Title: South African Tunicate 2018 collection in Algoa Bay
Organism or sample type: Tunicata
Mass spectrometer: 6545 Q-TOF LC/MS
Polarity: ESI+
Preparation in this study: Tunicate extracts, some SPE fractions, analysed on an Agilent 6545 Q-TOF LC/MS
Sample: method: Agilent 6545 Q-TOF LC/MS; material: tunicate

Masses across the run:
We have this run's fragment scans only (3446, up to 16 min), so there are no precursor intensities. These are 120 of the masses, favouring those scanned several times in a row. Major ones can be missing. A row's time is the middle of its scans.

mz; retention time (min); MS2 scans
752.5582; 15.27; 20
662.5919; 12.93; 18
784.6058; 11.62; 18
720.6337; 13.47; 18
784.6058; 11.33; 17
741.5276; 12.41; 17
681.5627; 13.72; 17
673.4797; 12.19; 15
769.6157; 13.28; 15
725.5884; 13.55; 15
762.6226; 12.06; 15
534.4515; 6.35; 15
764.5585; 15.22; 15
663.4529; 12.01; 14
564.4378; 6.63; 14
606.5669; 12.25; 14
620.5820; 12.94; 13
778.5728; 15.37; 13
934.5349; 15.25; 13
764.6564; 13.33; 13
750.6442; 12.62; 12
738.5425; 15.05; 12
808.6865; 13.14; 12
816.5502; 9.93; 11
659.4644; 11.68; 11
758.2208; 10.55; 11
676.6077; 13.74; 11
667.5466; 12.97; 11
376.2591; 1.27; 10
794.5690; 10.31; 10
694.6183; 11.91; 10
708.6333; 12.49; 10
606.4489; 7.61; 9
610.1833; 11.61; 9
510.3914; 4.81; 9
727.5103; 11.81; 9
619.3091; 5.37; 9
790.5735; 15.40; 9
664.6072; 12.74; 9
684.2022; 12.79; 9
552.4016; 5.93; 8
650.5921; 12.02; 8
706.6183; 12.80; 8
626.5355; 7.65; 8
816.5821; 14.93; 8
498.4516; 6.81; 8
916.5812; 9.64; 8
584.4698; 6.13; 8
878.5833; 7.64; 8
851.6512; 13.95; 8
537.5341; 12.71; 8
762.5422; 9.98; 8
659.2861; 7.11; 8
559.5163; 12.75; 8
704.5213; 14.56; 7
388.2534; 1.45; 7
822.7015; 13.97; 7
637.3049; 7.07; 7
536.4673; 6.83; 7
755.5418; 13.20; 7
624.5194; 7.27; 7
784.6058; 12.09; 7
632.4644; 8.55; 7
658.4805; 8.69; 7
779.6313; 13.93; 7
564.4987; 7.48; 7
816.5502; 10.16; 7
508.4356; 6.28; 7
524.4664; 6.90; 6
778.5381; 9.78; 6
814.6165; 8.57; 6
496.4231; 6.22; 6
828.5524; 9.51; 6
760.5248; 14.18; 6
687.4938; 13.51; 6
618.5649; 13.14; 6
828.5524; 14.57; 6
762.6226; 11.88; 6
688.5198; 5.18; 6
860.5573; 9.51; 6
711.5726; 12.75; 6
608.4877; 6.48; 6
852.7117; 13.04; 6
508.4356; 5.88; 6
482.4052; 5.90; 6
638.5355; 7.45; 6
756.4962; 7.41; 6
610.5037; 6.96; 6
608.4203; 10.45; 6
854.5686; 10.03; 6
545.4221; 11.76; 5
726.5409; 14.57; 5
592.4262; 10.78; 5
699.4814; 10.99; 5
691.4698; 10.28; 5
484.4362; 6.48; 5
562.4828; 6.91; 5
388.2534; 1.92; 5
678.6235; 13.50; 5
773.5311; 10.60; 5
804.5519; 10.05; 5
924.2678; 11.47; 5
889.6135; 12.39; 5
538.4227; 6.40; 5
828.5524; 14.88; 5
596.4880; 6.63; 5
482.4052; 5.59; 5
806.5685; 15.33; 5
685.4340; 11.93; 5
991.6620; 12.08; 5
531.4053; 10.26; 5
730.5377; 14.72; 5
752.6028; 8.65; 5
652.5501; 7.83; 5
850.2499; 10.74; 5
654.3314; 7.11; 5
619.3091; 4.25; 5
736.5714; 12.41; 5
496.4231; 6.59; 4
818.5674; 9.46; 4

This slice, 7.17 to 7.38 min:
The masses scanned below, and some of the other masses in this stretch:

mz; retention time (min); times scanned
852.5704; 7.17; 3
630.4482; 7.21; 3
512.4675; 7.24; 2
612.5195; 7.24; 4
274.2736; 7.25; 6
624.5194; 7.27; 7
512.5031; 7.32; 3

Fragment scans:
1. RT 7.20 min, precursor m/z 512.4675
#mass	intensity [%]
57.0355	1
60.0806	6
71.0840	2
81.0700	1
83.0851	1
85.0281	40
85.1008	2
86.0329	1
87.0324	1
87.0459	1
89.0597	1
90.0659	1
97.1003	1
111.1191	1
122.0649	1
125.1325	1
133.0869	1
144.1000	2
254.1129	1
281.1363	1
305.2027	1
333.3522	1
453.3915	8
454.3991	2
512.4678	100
Fragments are those of a acylcarnitine. Mass fits CAR 24:0, C31H61NO4, as [M+H]+.
Peaks: m/z 512.4678 C31H62NO4+ precursor; m/z 453.3915 C28H53O4+ (loss of C3H9N); m/z 85.1008 C6H13+; m/z 85.0281 C4H5O2+; m/z 60.0806 C3H10N+

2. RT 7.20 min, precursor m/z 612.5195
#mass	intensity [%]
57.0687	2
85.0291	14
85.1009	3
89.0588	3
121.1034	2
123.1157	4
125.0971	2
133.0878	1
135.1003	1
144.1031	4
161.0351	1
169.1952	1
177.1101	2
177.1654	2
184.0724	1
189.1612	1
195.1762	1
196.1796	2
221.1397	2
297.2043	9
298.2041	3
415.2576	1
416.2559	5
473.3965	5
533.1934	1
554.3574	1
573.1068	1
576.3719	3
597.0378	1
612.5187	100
By mass alone: 169.1952 C12H25+, 89.0588 C4H9O2+, 85.1009 C6H13+, 85.0291 C4H5O2+. Often a marker: 89.0588 (polyethylene glycol unit); isomers are possible.

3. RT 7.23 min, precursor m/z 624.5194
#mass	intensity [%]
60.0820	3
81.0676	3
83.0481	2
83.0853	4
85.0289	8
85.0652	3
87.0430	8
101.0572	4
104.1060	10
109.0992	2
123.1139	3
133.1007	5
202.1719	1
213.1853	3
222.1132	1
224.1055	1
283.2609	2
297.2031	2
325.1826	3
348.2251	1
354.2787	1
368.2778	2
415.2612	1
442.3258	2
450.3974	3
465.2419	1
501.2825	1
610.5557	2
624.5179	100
Best ion formula, uncertain: C37H70NO6+. (p = 0.57).
Possible structures for C37H66O6 [M+NH4]+ (probability): Membranacin, CCCCCCCCCCC(O)C1CCC(C2CCC(C(O)CCCCCCCCCCCCC3=CC(C)OC3=O)O2)O1: 0.06; gigantrionenin, CCCCCCCCCCCCC=CCCC(O)C(O)CCC(O)C1CCC(CCCCCCCC2=CC(C)OC2=O)O1: 0.05; Reticulatacin-10-one, CCCCCCCCCCCCC(O)C1CCC(C(O)CCCCCCC(=O)CCCCCCCC2=CC(C)OC2=O)O1: 0.03; not listed: 0.86
Peaks: m/z 624.5179 C37H70NO6+ precursor; m/z 368.2778 C21H38NO4+; m/z 222.1132 C12H16NO3+; m/z 213.1853 C13H25O2+; m/z 202.1719 C15H22+•; m/z 133.1007 C10H13+; m/z 104.1060 C5H14NO+; m/z 87.0430 C4H7O2+; m/z 85.0652 C5H9O+; m/z 85.0289 C4H5O2+; m/z 83.0853 C6H11+

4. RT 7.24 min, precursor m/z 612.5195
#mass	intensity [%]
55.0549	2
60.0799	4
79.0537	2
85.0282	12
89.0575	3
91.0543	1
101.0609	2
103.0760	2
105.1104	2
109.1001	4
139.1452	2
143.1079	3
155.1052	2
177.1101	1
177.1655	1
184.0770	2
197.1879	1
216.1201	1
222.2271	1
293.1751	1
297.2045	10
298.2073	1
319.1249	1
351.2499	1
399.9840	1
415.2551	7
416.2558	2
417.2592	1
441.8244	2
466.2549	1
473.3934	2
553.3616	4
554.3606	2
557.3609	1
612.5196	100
By mass alone: 103.0760 C5H11O2+, 91.0543 C7H7+, 85.0282 C4H5O2+, 79.0537 C6H7+, 60.0799 C3H10N+, 55.0549 C4H7+. Often a marker: 85.0282 (the acylcarnitine marker); isomers are possible.

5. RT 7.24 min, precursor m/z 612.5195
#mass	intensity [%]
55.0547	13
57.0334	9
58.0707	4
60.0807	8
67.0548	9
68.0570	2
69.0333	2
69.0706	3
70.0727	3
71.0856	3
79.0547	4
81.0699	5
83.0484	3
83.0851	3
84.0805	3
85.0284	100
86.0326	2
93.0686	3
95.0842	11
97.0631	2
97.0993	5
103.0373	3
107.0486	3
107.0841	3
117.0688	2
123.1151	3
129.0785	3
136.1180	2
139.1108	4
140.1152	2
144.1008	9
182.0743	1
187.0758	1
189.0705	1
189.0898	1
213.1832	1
Best ion formula, uncertain: C36H70NO6+. (p = 0.54).
Peaks: m/z 139.1108 C9H15O+; m/z 85.0284 C4H5O2+; m/z 81.0699 C6H9+; m/z 67.0548 C5H7+; m/z 57.0334 C3H5O+; m/z 55.0547 C4H7+

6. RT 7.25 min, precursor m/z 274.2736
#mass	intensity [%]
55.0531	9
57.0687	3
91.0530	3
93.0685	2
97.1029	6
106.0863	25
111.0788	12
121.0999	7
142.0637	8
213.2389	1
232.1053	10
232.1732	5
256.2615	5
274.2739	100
Composition C16H36NO2+; not identified further.

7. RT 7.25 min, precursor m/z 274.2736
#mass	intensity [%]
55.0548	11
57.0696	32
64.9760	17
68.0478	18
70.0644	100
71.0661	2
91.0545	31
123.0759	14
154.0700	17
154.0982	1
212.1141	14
Tentatively Lauryldiethanolamine, CCCCCCCCCCCCN(CCO)CCO or a related isomer (C16H35NO2, [M+H]+). (p = 0.52). Class: Fatty Acyls.
Possible structures (probability): Lauryldiethanolamine, CCCCCCCCCCCCN(CCO)CCO as [M+H]+: 0.47; Ethyl myristate, CCCCCCCCCCCCCC(=O)OCC as [M+NH4]+: 0.08; not listed: 0.45
Peaks: m/z 70.0644 C4H8N+; m/z 57.0696 C4H9+; m/z 55.0548 C4H7+

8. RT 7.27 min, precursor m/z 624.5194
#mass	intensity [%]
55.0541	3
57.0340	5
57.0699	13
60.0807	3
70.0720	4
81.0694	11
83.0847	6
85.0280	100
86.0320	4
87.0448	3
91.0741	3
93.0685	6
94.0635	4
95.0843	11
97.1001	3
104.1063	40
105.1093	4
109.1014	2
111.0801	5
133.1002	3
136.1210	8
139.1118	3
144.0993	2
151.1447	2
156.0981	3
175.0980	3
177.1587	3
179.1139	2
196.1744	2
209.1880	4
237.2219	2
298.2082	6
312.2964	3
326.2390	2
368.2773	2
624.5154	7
Best ion formula, uncertain: C37H70NO6+. (p = 0.80).
Peaks: m/z 624.5154 C37H70NO6+ precursor; m/z 111.0801 C7H11O+; m/z 104.1063 C5H14NO+; m/z 85.0280 C4H5O2+; m/z 83.0847 C6H11+; m/z 81.0694 C6H9+; m/z 57.0699 C4H9+; m/z 57.0340 C3H5O+

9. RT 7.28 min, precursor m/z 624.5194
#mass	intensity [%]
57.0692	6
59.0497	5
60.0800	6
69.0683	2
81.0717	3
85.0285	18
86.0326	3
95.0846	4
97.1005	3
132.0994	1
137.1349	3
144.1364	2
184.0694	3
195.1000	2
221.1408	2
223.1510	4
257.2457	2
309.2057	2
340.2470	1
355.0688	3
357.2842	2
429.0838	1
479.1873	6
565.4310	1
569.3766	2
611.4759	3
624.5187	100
Best ion formula, uncertain: C37H70NO6+. (p = 0.81).
Peaks: m/z 624.5187 C37H70NO6+ precursor; m/z 340.2470 C19H34NO4+; m/z 309.2057 C18H29O4+; m/z 97.1005 C7H13+; m/z 95.0846 C7H11+; m/z 85.0285 C4H5O2+; m/z 60.0800 C3H10N+; m/z 59.0497 C3H7O+; m/z 57.0692 C4H9+

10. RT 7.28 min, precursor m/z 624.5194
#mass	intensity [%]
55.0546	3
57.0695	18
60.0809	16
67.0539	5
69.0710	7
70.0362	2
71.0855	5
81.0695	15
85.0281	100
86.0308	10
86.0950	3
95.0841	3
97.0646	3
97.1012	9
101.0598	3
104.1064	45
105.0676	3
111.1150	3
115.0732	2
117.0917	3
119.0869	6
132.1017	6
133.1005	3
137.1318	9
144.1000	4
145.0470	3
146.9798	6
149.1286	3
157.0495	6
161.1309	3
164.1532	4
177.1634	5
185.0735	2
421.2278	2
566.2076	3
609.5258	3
Best ion formula, uncertain: C37H70NO6+. (p = 0.57).
Peaks: m/z 177.1634 C13H21+; m/z 157.0495 C7H9O4+; m/z 137.1318 C10H17+; m/z 132.1017 C6H14NO2+; m/z 104.1064 C5H14NO+; m/z 97.1012 C7H13+; m/z 85.0281 C4H5O2+; m/z 81.0695 C6H9+; m/z 71.0855 C5H11+; m/z 67.0539 C5H7+; m/z 60.0809 C3H10N+; m/z 57.0695 C4H9+

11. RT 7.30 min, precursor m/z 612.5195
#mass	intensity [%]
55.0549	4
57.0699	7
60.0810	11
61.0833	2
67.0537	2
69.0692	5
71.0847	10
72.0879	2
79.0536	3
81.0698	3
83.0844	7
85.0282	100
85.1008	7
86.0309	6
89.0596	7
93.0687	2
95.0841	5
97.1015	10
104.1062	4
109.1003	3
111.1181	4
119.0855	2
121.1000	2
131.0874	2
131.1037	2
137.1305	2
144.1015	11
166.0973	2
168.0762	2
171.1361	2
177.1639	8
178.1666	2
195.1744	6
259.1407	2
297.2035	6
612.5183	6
Candidate ion formulas, none certain: C36H70NO6+ 0.81. If C36H70NO6+: assigned product ions: 195.1744 C13H23O+, 177.1639 C13H21+, 97.1015 C7H13+, 85.1008 C6H13+, 85.0282 C4H5O2+, 71.0847 C5H11+, 69.0692 C5H9+, 57.0699 C4H9+, 55.0549 C4H7+.

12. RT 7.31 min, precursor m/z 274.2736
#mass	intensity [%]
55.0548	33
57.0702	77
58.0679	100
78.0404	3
Composition C16H36NO2+; not identified further. (p = 0.99).
Peaks: m/z 57.0702 C4H9+; m/z 55.0548 C4H7+

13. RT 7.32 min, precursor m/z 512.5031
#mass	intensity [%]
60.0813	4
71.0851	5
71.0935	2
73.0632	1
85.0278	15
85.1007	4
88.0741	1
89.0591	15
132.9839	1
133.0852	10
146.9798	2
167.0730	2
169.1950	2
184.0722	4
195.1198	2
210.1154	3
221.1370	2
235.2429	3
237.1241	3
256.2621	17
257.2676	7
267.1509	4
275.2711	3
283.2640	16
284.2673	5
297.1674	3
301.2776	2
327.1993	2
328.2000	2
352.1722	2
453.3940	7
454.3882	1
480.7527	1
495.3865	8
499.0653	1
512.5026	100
Best ion formula, uncertain: C32H66NO3+. (p = 0.80).
Peaks: m/z 512.5026 C32H66NO3+ precursor; m/z 283.2640 C18H35O2+; m/z 256.2621 C16H34NO+; m/z 235.2429 C17H31+; m/z 169.1950 C12H25+; m/z 85.1007 C6H13+; m/z 85.0278 C4H5O2+; m/z 71.0851 C5H11+; m/z 60.0813 C3H10N+

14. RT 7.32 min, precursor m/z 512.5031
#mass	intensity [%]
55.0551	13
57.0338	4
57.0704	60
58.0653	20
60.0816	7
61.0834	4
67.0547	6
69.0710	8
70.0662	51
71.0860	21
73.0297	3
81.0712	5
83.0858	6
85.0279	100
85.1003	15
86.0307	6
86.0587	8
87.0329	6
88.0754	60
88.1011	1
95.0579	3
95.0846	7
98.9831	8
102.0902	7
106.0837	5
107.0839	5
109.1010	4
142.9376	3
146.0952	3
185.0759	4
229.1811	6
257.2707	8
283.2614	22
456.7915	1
Composition C32H66NO3+; not identified further. This scan alone may not settle the call. (p = 0.92).
Peaks: m/z 283.2614 C18H35O2+; m/z 95.0846 C7H11+; m/z 88.0754 C4H10NO+; m/z 85.1003 C6H13+; m/z 85.0279 C4H5O2+; m/z 83.0858 C6H11+; m/z 71.0860 C5H11+; m/z 67.0547 C5H7+; m/z 60.0816 C3H10N+; m/z 58.0653 C3H8N+; m/z 57.0704 C4H9+; m/z 55.0551 C4H7+

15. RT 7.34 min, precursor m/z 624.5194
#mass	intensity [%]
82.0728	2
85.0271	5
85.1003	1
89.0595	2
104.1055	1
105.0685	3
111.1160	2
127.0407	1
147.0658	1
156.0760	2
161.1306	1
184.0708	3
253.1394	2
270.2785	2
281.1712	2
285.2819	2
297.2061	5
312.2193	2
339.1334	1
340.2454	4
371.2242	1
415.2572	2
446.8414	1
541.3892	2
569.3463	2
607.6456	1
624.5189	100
By mass alone: 156.0760 C6H10N3O2+, 111.1160 C8H15+, 89.0595 C4H9O2+, 85.1003 C6H13+. Often a marker: 89.0595 (polyethylene glycol unit); isomers are possible.

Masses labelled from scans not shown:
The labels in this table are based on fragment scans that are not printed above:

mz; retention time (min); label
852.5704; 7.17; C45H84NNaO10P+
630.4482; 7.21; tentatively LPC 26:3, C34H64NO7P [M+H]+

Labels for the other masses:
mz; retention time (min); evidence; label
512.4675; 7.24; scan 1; CAR 24:0, C31H61NO4 [M+H]+
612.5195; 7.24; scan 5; tentatively C36H70NO6+
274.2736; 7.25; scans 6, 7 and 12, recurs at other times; tentatively Lauryldiethanolamine or an isomer, C16H35NO2 [M+H]+, usually a lab contaminant (perhaps background, or a peak's tail)
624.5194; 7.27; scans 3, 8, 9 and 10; tentatively C37H70NO6+
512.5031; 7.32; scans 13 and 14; tentatively C32H66NO3+